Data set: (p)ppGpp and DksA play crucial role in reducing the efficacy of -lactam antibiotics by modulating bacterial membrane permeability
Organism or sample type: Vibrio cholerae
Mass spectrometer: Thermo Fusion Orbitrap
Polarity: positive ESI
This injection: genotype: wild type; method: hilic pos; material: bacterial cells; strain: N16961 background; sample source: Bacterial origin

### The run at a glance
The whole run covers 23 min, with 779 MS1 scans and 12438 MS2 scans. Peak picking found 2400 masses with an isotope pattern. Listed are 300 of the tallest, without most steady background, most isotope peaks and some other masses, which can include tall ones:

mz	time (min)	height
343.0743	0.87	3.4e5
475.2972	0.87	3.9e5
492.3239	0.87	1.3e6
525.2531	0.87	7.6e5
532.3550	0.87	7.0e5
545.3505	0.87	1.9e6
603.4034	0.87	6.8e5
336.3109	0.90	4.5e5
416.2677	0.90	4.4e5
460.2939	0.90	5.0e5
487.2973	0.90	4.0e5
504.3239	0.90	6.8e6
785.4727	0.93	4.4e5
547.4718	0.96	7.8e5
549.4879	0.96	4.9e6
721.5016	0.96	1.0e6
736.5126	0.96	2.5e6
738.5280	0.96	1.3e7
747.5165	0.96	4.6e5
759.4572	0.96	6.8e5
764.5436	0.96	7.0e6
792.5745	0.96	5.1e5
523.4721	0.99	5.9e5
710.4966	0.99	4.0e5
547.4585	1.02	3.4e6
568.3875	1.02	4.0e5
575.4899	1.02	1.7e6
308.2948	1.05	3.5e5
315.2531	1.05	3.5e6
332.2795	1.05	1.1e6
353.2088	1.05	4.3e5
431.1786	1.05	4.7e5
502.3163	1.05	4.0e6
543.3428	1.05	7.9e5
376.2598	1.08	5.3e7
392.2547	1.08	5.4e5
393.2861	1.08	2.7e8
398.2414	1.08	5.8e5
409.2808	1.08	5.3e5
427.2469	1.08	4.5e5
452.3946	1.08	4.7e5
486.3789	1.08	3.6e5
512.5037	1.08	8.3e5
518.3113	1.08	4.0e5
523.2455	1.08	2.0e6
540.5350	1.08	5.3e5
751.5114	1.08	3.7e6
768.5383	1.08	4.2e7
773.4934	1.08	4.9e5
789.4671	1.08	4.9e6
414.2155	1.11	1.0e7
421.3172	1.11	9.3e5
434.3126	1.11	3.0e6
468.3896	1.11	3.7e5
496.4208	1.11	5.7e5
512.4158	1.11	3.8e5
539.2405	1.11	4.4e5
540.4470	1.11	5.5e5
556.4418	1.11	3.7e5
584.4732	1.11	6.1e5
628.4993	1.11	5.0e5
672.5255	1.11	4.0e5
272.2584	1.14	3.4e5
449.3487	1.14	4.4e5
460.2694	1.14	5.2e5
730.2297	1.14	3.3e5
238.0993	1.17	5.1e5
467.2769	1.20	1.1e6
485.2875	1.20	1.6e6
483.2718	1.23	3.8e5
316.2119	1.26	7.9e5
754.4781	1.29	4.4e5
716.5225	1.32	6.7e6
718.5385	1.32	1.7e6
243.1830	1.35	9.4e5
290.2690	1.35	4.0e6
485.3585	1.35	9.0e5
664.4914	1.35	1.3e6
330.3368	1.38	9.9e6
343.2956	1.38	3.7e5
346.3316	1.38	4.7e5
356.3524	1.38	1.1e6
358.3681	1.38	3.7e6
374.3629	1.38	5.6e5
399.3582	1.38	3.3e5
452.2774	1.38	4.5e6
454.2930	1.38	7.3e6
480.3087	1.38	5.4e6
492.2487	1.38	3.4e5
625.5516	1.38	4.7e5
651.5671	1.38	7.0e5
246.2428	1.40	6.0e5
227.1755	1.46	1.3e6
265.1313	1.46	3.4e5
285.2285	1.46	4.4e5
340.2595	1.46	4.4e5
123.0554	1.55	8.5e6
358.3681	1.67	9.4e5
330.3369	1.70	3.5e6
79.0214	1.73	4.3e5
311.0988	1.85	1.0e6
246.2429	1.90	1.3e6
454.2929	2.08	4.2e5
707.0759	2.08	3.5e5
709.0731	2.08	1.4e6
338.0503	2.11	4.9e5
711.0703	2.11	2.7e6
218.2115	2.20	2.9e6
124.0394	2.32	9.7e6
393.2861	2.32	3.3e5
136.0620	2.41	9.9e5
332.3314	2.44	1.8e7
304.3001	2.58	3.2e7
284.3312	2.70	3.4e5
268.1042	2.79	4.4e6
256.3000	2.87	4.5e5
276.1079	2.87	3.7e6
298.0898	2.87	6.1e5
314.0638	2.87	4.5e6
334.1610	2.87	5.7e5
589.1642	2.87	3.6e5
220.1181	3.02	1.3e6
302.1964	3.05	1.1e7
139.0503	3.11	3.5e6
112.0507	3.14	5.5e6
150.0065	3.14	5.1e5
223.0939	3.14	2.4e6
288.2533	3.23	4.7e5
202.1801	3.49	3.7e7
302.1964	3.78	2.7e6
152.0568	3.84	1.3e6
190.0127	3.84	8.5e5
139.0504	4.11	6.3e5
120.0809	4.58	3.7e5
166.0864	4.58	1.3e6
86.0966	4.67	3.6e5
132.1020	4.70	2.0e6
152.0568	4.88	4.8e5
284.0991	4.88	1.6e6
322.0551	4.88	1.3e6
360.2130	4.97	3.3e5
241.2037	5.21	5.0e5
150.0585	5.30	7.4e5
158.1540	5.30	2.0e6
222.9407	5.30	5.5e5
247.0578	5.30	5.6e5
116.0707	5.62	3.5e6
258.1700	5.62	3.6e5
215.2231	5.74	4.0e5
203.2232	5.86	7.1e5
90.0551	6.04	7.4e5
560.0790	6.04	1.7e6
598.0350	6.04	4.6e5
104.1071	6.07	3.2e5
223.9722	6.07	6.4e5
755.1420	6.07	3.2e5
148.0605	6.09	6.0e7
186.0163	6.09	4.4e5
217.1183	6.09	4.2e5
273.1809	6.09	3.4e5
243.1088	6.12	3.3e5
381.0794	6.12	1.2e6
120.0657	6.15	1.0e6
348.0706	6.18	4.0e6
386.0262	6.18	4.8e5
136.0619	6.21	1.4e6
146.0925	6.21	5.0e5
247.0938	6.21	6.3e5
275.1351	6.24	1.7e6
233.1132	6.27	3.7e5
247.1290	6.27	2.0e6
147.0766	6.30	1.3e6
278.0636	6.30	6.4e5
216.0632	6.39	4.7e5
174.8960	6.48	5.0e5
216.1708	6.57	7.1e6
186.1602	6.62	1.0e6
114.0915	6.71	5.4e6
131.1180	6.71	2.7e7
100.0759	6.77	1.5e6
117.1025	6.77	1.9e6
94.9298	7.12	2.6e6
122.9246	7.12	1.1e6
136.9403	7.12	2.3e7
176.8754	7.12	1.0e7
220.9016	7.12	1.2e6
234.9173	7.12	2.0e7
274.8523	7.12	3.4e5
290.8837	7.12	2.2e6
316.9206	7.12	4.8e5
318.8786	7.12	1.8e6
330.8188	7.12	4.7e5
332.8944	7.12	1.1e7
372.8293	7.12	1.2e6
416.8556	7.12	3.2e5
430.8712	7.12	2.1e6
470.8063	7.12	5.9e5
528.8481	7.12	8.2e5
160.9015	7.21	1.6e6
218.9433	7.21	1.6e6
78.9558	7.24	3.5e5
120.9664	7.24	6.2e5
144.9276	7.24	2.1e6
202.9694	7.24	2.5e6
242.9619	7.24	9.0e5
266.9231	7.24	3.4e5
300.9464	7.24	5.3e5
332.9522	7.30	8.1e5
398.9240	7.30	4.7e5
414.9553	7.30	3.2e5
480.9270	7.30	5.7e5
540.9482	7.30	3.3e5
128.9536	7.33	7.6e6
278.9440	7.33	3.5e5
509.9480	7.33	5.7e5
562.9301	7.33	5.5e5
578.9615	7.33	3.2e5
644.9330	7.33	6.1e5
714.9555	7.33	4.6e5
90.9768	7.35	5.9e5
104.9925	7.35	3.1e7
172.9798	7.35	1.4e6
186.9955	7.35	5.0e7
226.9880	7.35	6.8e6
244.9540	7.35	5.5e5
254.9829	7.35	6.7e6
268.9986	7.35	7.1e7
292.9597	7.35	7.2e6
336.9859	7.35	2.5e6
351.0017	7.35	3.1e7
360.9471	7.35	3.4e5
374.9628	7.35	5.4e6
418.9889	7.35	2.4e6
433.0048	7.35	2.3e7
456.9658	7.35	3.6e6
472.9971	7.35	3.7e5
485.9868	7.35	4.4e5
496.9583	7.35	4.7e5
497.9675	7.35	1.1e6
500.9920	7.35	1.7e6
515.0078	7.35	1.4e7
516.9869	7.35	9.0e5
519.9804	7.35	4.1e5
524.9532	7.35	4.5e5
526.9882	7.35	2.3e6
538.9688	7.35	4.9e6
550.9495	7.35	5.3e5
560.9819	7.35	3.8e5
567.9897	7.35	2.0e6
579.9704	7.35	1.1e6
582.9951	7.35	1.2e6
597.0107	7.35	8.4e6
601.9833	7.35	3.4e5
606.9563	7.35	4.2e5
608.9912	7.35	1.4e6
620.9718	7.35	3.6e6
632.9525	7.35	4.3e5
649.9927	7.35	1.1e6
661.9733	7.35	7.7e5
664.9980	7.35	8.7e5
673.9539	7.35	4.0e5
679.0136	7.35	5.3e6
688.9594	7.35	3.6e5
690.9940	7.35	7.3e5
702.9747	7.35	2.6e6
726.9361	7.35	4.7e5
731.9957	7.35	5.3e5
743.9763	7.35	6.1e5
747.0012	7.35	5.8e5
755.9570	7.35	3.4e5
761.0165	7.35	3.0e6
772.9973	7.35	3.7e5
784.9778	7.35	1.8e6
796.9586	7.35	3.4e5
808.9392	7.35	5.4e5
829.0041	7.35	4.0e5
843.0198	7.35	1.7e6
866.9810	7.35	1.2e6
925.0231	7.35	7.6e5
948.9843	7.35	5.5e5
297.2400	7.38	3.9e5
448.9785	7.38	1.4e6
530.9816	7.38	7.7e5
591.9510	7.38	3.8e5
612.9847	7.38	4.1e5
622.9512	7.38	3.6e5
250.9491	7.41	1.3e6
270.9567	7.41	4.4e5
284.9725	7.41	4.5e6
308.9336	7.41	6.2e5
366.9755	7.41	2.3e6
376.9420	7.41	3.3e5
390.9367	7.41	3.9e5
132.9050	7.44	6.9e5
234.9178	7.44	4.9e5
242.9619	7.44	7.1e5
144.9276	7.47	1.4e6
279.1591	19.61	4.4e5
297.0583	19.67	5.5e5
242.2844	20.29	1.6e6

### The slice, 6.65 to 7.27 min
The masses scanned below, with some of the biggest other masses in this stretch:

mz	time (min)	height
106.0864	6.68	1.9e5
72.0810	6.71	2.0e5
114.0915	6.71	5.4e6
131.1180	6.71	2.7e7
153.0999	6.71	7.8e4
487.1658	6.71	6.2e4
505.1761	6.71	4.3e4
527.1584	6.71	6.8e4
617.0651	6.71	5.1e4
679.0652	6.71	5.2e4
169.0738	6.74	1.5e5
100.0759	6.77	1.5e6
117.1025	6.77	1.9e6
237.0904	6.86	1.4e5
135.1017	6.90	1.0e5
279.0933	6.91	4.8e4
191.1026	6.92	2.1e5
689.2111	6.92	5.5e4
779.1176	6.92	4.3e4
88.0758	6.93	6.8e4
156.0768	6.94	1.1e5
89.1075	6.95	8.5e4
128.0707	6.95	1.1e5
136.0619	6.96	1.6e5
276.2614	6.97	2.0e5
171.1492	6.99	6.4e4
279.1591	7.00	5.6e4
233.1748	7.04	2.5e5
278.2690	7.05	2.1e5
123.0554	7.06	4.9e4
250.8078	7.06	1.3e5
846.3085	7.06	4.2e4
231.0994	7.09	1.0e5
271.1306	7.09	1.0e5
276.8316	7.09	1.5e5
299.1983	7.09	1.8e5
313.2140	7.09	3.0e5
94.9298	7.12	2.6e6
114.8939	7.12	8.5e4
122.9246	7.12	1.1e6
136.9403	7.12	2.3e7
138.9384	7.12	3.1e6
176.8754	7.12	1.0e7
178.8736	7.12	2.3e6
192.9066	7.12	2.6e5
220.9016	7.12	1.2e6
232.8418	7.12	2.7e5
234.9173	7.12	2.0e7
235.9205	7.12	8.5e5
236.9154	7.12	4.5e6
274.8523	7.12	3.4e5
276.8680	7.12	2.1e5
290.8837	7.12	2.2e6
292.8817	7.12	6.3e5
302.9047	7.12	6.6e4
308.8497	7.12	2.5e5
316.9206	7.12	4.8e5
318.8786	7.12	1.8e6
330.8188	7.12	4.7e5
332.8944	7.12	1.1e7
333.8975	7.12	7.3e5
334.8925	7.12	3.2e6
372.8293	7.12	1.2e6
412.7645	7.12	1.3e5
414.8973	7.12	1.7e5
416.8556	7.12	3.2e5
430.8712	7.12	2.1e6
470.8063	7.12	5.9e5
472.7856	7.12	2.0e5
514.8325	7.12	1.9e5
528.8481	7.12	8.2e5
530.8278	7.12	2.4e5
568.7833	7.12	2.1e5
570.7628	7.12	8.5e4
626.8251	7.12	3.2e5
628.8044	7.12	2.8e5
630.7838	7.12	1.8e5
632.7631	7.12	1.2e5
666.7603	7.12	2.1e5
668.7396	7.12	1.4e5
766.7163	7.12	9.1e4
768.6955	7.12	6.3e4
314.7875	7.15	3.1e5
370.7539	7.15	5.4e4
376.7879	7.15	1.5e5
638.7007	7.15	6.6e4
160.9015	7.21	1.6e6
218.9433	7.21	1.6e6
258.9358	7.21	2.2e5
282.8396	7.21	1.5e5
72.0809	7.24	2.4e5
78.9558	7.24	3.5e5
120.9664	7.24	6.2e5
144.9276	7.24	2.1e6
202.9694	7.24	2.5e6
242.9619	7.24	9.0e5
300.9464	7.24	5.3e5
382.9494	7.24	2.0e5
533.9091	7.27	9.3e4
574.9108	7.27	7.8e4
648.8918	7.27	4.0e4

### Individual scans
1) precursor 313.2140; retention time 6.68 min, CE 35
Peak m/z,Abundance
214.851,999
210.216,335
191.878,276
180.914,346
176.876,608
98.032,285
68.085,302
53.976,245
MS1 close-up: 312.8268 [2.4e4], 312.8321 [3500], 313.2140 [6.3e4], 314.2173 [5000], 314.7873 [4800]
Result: Composition C16H34KO3+; not identified further. This ion alone may not settle the call. Much of the strong signal is not assigned to this ion.

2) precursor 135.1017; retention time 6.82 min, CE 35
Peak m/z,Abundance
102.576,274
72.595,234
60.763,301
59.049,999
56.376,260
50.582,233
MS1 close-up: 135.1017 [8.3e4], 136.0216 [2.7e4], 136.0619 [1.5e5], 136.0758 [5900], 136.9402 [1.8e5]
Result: Composition C6H15O3+; not identified further. This scan alone may not settle the call. Much of the strong signal is not assigned to this ion.

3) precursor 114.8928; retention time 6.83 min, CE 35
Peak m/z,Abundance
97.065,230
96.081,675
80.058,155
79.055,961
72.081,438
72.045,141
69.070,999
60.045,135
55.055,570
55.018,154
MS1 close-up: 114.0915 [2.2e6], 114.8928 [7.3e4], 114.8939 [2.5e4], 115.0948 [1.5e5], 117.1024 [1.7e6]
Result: Formula: undetermined. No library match. The spectrum may be mixed.

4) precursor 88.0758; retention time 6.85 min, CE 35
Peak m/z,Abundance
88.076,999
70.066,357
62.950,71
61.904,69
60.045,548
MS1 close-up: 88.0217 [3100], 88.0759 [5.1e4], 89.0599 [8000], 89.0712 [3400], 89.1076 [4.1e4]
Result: Ion C4H10NO+, likely [M+H]+ of C4H9NO; structure open.
Peak assignments:
  m/z 88.076 C4H10NO+ (precursor)
  m/z 70.066 C4H8N+ (loss of H2O)
  m/z 60.045 C2H6NO+ (loss of C2H4)

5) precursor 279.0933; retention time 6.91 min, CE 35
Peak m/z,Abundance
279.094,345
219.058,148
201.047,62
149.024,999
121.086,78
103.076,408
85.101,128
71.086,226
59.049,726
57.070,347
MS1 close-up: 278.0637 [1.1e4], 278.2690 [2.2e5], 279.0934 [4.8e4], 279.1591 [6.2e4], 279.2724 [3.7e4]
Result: Ion formula probably C18H16OP+. The spectrum may be mixed.

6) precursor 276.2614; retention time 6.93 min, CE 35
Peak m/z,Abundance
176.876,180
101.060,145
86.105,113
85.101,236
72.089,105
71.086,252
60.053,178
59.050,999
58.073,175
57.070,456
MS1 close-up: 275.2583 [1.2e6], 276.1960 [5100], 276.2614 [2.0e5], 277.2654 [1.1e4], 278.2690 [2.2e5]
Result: Ion C16H35O3+, likely [M+H]+ of C16H34O3; structure open. The selected precursor is its M+1 isotope peak.

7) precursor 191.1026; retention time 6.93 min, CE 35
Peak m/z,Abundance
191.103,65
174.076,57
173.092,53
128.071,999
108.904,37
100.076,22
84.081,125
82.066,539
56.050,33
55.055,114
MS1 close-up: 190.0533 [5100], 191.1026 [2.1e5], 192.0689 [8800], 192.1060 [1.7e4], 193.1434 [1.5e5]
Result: C7H14N2O4, seen as [M+H]+. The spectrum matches 2,6-diaminopimelic acid, NC(CCCC(N)C(=O)O)C(=O)O (MSI level 2). Belongs to Carboxylic acids and derivatives.
Peak assignments:
  m/z 191.103 C7H15N2O4+ (precursor)
  m/z 174.076 C7H12NO4+ (loss of NH3)
  m/z 173.092 C7H13N2O3+ (loss of H2O)
  m/z 128.071 C6H10NO2+ (loss of CH5NO2)
  m/z 100.076 C5H10NO+ (loss of C2H5NO3)
  m/z 84.081 C5H10N+
  m/z 82.066 C5H8N+
  m/z 56.050 C3H6N+
  m/z 55.055 C4H7+

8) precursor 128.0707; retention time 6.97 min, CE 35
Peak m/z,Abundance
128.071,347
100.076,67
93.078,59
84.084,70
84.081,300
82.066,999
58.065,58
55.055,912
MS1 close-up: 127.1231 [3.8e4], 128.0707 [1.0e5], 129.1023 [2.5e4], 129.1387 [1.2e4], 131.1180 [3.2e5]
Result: Appears at about the same time as scan 7, which has this ion among its fragments, so it may be a piece formed before the scan. From this scan alone: Composition C6H10NO2+; not identified further. Possibly formed in the source.
Peak assignments:
  m/z 128.071 C6H10NO2+ (precursor)
  m/z 100.076 C5H10NO+ (loss of CO)
  m/z 84.081 C5H10N+ (loss of CO2)
  m/z 82.066 C5H8N+ (loss of CH2O2)
  m/z 58.065 C3H8N+ (loss of C3H2O2)
  m/z 55.055 C4H7+ (loss of C2H3NO2)

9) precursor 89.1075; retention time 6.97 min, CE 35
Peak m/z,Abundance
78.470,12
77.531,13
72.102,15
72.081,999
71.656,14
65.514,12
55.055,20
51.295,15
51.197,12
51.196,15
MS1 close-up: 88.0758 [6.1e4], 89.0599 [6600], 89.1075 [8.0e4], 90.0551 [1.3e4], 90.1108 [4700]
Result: Ion C4H13N2+, likely [M+H]+ of C4H12N2; structure open. Class: Organonitrogen compounds.
Peak assignments:
  m/z 72.081 C4H10N+ (loss of NH3)
Candidates for C4H12N2 [M+H]+, with the chance of each:
  0.37 Putrescine, NCCCCN
  0.05 1,1-Dimethylethylenediamine, CN(C)CCN
  0.05 N-Ethylethylenediamine, CCNCCN
  0.03 2-N'-methylpropane-2,2-diamine, CNC(C)(C)N (in silico)
  0.50 none of these

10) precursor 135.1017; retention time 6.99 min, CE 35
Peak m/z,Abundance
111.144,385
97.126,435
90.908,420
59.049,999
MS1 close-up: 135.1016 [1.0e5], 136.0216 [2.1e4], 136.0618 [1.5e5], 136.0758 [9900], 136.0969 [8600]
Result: Ion C6H15O3+, likely [M+H]+ of C6H14O3; structure open. Much of the strong signal is not assigned to this ion.

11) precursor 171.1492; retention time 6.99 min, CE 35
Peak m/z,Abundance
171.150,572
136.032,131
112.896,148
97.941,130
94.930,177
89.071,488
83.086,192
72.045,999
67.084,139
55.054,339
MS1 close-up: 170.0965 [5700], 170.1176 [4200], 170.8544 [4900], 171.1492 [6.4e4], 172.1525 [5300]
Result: Tentatively 3-Cyclohexyl-1,1-dimethylurea, CN(C)C(=O)NC1CCCCC1 (C9H18N2O, [M+H]+).
Peak assignments:
  m/z 171.150 C9H19N2O+ (precursor)
  m/z 89.071 C3H9N2O+ (loss of C6H10)
  m/z 83.086 C6H11+ (loss of C3H8N2O)
  m/z 72.045 C3H6NO+ (loss of C6H13N)
  m/z 55.054 C4H7+
Candidates for C9H18N2O [M+H]+, with the chance of each:
  0.59 3-Cyclohexyl-1,1-dimethylurea, CN(C)C(=O)NC1CCCCC1
  0.05 N,N,4,4,6-pentamethyl-5,6-dihydro-1,3-oxazin-2-amine, CC1CC(C)(C)N=C(N(C)C)O1
  0.36 none of these

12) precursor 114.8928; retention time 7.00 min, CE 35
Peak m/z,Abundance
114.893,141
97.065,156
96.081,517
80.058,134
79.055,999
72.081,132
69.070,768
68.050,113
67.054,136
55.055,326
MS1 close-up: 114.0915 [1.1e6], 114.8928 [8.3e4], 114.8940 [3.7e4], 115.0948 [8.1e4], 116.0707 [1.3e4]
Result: Formula: undetermined. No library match. The spectrum may be mixed.

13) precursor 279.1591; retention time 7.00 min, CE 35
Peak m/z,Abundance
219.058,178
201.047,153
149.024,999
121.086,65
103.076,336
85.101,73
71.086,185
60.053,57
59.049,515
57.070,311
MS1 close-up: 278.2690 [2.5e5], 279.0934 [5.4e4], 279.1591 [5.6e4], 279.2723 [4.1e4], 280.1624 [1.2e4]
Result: Ion C16H23O4+, likely [M+H]+ of C16H22O4; structure open. Class: Benzene and substituted derivatives. The spectrum may be mixed.
Peak assignments:
  m/z 149.024 C8H5O3+
  m/z 121.086 C5H13O3+
  m/z 103.076 C5H11O2+
  m/z 85.101 C6H13+
  m/z 71.086 C5H11+
  m/z 59.049 C3H7O+
  m/z 57.070 C4H9+
Candidates for C16H22O4 [M+H]+, with the chance of each:
  0.21 Octyl hydrogen phthalate, CCCCCCCCOC(=O)c1ccccc1C(=O)O
  0.09 Diisobutyl phthalate, CC(C)COC(=O)c1ccccc1C(=O)OCC(C)C
  0.08 Dibutyl phthalate, CCCCOC(=O)c1ccccc1C(=O)OCCCC
  0.62 none of these

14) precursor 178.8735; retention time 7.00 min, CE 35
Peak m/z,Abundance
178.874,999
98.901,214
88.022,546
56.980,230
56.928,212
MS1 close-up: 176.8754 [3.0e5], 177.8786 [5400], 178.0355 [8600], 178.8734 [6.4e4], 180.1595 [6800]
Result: Likely inorganic or metal-containing ion.

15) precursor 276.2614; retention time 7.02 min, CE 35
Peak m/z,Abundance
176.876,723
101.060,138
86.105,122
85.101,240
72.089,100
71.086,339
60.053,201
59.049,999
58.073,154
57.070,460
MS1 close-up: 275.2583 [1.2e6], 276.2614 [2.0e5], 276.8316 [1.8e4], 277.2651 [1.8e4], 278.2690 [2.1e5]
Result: Ion C16H35O3+, likely [M+H]+ of C16H34O3; structure open. The selected precursor is its M+1 isotope peak.

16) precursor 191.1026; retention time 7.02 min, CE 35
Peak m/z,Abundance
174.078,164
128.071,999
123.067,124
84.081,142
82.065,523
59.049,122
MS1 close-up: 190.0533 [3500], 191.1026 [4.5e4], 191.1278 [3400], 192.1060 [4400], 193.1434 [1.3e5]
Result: Tentatively 2,6-diaminopimelic acid, NC(CCCC(N)C(=O)O)C(=O)O (C7H14N2O4, [M+H]+). Class: Carboxylic acids and derivatives.
Peak assignments:
  m/z 174.078 C7H12NO4+ (loss of NH3)
  m/z 128.071 C6H10NO2+ (loss of CH5NO2)
  m/z 84.081 C5H10N+
  m/z 82.065 C5H8N+
  m/z 59.049 C3H7O+
Candidates for C7H14N2O4 [M+H]+, with the chance of each:
  0.57 2,6-diaminopimelic acid, NC(CCCC(N)C(=O)O)C(=O)O
  0.43 none of these

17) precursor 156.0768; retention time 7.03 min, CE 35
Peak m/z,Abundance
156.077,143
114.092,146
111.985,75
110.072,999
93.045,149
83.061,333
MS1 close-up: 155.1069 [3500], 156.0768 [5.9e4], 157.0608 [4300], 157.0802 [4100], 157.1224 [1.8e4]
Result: Tentatively histidine, NC(Cc1c[nH]cn1)C(=O)O (C6H9N3O2, [M+H]+). Class: Carboxylic acids and derivatives.
Peak assignments:
  m/z 156.077 C6H10N3O2+ (precursor)
  m/z 110.072 C5H8N3+ (loss of CH2O2)
  m/z 93.045 C5H5N2+ (loss of CH5NO2)
  m/z 83.061 C4H7N2+ (loss of C2H3NO2)
Candidates for C6H9N3O2 [M+H]+, with the chance of each:
  0.67 histidine, NC(Cc1c[nH]cn1)C(=O)O
  0.05 2-amino-3-(2H-imidazol-2-yl)propanoic acid, NC(CC1N=CC=N1)C(=O)O
  0.28 none of these

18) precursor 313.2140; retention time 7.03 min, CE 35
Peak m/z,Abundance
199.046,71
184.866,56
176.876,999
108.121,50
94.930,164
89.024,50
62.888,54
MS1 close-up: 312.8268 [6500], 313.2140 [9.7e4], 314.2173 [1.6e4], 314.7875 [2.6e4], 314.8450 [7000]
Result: Composition C16H34KO3+; not identified further. This ion alone may not settle the call. Much of the strong signal is not assigned to this ion.

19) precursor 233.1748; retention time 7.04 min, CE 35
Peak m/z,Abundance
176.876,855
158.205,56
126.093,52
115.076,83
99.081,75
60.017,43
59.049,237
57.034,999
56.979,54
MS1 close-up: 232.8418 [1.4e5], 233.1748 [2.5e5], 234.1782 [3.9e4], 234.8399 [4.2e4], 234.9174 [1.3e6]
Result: Ion formula probably C12H25O4+.
Peak assignments:
  m/z 115.076 C6H11O2+
  m/z 99.081 C6H11O+
  m/z 59.049 C3H7O+
  m/z 57.034 C3H5O+
Candidates, with the chance of each:
  0.04 CC(O)COC(C)COCC(C)OCC(C)O as [M+H-H2O]+
  0.04 Tetrapropylene glycol, CC(O)COC(C)COC(C)COC(C)CO as [M+H-H2O]+
  0.03 CC=COCC(C)OCC(C)OCC(C)O as [M+H]+
  0.89 none of these

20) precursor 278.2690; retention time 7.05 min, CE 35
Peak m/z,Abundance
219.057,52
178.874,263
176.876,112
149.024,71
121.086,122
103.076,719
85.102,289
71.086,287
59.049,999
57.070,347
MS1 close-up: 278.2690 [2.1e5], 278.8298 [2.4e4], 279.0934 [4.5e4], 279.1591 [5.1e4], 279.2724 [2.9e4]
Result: [M+NH4]+ of C15H32O3; a weak lead is 1-[2-(2-methoxyethoxy)ethoxy]decane, CCCCCCCCCCOCCOCCOC or something close to it. Class: Organooxygen compounds.
Peak assignments:
  m/z 121.086 C5H13O3+
  m/z 103.076 C5H11O2+
  m/z 85.102 C6H13+
  m/z 71.086 C5H11+
  m/z 59.049 C3H7O+
  m/z 57.070 C4H9+

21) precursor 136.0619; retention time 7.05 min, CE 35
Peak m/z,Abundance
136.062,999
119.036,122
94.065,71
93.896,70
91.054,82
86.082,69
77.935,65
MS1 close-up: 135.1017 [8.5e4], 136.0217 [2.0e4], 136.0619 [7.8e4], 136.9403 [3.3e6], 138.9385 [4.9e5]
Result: Composition C5H6N5+; not identified further.

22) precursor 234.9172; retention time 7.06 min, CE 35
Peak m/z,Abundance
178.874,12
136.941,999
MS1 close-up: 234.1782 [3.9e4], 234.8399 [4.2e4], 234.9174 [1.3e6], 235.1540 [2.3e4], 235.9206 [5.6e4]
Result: Likely inorganic or metal-containing ion. This scan alone may not settle the call.

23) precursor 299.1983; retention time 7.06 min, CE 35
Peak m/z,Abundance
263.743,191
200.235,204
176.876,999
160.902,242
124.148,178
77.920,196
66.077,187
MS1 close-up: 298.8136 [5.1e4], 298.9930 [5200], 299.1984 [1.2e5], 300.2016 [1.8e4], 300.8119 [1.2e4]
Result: Composition C15H32KO3+; not identified further. This ion alone may not settle the call. Much of the strong signal is not assigned to this ion.

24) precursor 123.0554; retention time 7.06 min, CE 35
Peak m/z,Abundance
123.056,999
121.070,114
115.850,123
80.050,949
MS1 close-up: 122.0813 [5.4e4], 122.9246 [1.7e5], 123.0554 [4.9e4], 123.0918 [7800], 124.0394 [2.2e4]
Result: Ion C6H7N2O+, likely [M+H]+ of C6H6N2O; structure open.
Peak assignments:
  m/z 123.056 C6H7N2O+ (precursor)
  m/z 80.050 C5H6N+ (loss of HNCO)
Candidates for C6H6N2O [M+H]+, with the chance of each:
  0.48 Nicotinamide, NC(=O)c1cccnc1
  0.18 Isonicotinamide, NC(=O)c1ccncc1
  0.04 4H-pyrrolo[1,2-e][1,2,5]oxadiazine, C1=NOc2cccn2C1
  0.30 none of these

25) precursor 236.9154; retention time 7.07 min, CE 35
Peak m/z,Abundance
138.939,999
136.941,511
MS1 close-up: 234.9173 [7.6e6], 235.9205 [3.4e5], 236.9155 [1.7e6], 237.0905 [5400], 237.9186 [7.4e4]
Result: Ion formula probably C3H4NaO5P2S+. This scan alone may not settle the call.

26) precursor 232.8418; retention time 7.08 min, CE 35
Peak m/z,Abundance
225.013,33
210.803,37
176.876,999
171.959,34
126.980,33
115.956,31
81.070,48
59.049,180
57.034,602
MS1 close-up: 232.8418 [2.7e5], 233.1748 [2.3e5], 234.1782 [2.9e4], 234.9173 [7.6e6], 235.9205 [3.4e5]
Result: Formula: undetermined. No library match.

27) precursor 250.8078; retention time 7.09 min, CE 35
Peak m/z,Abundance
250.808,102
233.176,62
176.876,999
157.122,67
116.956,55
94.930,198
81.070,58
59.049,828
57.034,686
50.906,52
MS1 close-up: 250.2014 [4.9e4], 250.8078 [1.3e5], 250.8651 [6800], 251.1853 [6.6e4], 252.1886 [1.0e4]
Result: Formula: undetermined. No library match.

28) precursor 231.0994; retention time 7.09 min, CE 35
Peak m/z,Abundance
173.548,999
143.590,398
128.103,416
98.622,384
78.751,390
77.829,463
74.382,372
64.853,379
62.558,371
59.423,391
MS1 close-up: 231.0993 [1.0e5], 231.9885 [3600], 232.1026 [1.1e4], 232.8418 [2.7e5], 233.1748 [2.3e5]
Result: Ion formula probably C9H20KO4+. This ion alone may not settle the call. Much of the strong signal is not assigned to this ion.

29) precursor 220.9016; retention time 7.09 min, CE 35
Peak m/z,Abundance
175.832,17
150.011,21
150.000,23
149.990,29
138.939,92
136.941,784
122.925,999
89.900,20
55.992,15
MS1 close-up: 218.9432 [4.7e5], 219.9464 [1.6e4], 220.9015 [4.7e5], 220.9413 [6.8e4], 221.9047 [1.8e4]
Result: Likely salt cluster ion: CH4O6PK2+.

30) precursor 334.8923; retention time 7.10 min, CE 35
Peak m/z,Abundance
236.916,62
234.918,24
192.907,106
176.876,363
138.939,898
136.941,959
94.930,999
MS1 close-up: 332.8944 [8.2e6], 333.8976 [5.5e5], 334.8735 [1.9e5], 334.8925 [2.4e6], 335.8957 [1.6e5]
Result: Likely inorganic or metal-containing ion.

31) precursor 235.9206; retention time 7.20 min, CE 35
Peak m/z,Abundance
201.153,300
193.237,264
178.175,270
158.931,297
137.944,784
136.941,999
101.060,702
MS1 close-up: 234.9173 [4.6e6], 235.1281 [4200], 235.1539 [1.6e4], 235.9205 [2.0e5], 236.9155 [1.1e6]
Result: Likely inorganic or metal-containing ion.

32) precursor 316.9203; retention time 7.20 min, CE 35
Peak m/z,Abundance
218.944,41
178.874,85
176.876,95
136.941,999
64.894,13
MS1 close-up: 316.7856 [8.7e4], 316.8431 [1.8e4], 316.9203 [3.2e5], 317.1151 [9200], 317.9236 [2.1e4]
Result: Likely inorganic or metal-containing ion.

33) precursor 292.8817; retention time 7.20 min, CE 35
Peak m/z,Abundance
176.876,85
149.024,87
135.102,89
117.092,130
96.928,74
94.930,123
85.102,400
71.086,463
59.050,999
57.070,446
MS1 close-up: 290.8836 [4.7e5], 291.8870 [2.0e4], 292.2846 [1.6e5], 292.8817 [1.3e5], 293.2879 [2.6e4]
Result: Low-mass fragments fit 85.102 C6H13+, 71.086 C5H11+, 59.050 C3H7O+, 57.070 C4H9+. Formula: undetermined. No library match. The spectrum may be mixed.

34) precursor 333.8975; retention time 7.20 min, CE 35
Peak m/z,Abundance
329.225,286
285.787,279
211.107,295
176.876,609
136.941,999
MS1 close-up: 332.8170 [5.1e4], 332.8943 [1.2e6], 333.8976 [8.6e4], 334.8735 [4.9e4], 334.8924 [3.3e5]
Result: Likely inorganic or metal-containing ion.

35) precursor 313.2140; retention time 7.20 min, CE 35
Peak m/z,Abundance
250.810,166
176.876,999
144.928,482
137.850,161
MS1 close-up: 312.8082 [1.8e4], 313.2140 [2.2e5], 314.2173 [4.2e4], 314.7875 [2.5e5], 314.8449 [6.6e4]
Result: Ion formula probably C16H34KO3+. This ion alone may not settle the call. Much of the strong signal is not assigned to this ion.

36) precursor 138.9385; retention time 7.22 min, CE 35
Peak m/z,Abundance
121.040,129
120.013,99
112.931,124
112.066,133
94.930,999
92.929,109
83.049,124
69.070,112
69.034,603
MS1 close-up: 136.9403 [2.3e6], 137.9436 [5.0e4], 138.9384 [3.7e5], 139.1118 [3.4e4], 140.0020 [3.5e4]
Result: Elutes with scan 25, which has this ion among its fragments, so it may be a piece formed before the scan. From this scan alone: Formula: undetermined. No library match.

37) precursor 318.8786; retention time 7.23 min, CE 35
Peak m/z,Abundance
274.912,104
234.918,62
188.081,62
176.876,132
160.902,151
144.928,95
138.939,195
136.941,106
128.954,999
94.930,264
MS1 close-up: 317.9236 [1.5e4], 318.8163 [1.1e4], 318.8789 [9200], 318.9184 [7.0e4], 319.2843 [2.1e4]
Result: Likely inorganic or metal-containing ion. The spectrum may be mixed.

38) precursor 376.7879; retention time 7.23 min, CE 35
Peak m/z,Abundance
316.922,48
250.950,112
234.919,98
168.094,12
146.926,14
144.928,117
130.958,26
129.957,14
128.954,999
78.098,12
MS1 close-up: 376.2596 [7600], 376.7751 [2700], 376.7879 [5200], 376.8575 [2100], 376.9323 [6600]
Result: Likely inorganic or metal-containing ion. The spectrum may be mixed.

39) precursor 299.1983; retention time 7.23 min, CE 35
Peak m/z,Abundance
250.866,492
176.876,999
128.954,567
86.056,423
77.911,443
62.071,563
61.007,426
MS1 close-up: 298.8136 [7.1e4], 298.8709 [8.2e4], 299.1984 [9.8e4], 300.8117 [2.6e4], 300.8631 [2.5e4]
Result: Ion formula probably C15H32KO3+. This ion alone may not settle the call. Much of the strong signal is not assigned to this ion. The spectrum may be mixed.

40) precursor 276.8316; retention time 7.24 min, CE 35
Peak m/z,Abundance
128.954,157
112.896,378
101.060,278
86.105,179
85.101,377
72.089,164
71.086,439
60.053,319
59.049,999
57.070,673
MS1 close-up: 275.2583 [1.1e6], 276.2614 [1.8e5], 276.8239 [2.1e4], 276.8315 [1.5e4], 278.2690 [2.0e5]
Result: Low-mass fragments fit 71.086 C5H11+, 59.049 C3H7O+, 57.070 C4H9+. Formula: undetermined. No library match. The spectrum may be mixed.

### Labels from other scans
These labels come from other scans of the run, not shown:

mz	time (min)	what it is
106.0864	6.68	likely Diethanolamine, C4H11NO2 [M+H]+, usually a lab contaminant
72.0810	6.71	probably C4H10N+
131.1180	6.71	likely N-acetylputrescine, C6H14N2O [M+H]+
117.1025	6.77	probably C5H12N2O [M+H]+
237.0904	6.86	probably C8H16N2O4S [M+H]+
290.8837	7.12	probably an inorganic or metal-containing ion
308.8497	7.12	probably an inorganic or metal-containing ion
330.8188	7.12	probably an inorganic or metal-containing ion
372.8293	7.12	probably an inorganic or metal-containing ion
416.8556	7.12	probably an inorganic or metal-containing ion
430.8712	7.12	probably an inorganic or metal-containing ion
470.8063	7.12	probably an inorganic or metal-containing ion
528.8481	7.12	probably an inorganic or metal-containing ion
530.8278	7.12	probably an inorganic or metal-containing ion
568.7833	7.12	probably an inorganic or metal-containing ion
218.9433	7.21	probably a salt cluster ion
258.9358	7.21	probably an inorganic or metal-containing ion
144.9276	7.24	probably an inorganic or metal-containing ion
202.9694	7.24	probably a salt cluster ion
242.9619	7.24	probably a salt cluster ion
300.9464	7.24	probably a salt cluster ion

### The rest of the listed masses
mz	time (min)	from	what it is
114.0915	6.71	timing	probably [M+H-NH3]+ of the molecule that gives 131.1180 (likely N-acetylputrescine)
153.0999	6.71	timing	probably [M+Na]+ of the molecule that gives 131.1180 (likely N-acetylputrescine)
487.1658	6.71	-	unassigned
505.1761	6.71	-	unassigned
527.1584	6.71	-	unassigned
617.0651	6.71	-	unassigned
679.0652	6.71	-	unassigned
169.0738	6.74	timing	probably [M+K]+ of the molecule that gives 131.1180 (likely N-acetylputrescine)
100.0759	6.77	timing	probably [M+H-NH3]+ of the molecule that gives 117.1025 (C5H12N2O)
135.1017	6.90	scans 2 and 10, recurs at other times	probably C6H14O3 [M+H]+ (the spectrum may be mixed) (perhaps background, or a peak's tail)
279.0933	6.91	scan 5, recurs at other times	tentatively C18H16OP+ (the spectrum may be mixed) (perhaps background, or a peak's tail)
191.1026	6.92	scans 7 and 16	putatively 2,6-diaminopimelic acid, C7H14N2O4 [M+H]+
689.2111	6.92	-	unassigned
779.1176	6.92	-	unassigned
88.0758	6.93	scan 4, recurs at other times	probably C4H9NO [M+H]+ (perhaps background, or a peak's tail)
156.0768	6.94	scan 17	tentatively histidine, C6H9N3O2 [M+H]+
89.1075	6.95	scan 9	probably C4H12N2 [M+H]+
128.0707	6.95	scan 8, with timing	C6H10NO2+, probably an in-source fragment of the molecule that gives 191.1026 (putatively 2,6-diaminopimelic acid)
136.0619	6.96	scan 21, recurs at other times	probably C5H6N5+ (perhaps background, or a peak's tail)
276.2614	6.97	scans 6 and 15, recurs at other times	perhaps an isotope peak of C16H35O3+ (perhaps background, or a peak's tail)
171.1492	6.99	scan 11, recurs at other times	tentatively 3-Cyclohexyl-1,1-dimethylurea, C9H18N2O [M+H]+ (perhaps background, or a peak's tail)
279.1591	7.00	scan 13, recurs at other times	probably C16H22O4 [M+H]+ (the spectrum may be mixed) (perhaps background, or a peak's tail)
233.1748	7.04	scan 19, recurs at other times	tentatively C12H25O4+ (perhaps background, or a peak's tail)
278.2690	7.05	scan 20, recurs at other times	tentatively 1-[2-(2-methoxyethoxy)ethoxy]decane or an isomer, C15H32O3 [M+NH4]+, usually a lab contaminant (perhaps background, or a peak's tail)
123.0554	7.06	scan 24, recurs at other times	probably C6H6N2O [M+H]+ (perhaps background, or a peak's tail)
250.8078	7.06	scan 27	unassigned
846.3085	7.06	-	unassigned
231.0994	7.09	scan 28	tentatively C9H20KO4+ (the spectrum may be mixed)
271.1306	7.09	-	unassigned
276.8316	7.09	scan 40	unassigned
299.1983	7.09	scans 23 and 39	probably C15H32KO3+ (the spectrum may be mixed)
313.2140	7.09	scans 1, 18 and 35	probably C16H34KO3+ (the spectrum may be mixed)
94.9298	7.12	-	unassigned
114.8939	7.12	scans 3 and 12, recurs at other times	unassigned (perhaps background, or a peak's tail)
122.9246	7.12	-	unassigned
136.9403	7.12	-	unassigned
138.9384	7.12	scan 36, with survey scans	probably an isotope peak of 136.9403
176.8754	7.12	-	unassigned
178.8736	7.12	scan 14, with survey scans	probably an isotope peak of 176.8754
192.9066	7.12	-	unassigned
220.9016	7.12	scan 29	probably a salt cluster ion
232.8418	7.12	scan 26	unassigned
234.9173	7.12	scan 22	probably an inorganic or metal-containing ion
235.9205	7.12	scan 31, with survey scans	probably an isotope peak of 234.9173
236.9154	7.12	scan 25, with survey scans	probably an isotope peak of 234.9173, and not the ion that its scan alone suggests
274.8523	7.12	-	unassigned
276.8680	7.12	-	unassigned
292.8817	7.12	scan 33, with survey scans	probably an isotope peak of 290.8837
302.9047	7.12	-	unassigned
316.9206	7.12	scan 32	probably an inorganic or metal-containing ion
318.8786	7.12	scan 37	probably an inorganic or metal-containing ion
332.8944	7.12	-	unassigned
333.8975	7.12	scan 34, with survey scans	probably an isotope peak of 332.8944
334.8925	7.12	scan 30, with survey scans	probably an isotope peak of 332.8944
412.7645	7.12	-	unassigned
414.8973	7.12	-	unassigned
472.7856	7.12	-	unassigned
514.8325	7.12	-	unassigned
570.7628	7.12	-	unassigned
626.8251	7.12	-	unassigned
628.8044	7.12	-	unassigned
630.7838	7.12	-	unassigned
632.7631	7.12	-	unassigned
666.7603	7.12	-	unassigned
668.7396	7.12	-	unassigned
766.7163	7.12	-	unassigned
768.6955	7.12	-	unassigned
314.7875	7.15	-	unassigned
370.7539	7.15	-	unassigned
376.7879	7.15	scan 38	probably an inorganic or metal-containing ion
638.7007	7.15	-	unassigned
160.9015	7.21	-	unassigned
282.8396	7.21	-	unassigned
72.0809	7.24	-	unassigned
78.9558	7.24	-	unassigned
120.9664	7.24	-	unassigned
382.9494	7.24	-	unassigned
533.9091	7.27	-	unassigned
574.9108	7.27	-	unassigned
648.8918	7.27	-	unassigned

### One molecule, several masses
- At 6.71 min, 4 masses probably come from one molecule, likely N-acetylputrescine (C6H14N2O): 131.1180 [M+H]+, 153.0999 [M+Na]+, 169.0738 [M+K]+ and 114.0915 [M+H-NH3]+.
- At 6.77 min, 2 masses probably come from one molecule, C5H12N2O: 117.1025 [M+H]+ and 100.0759 [M+H-NH3]+.
- At 6.92 min, 2 masses probably come from one molecule, putatively 2,6-diaminopimelic acid (C7H14N2O4): 191.1026 [M+H]+ and 128.0707 fragment.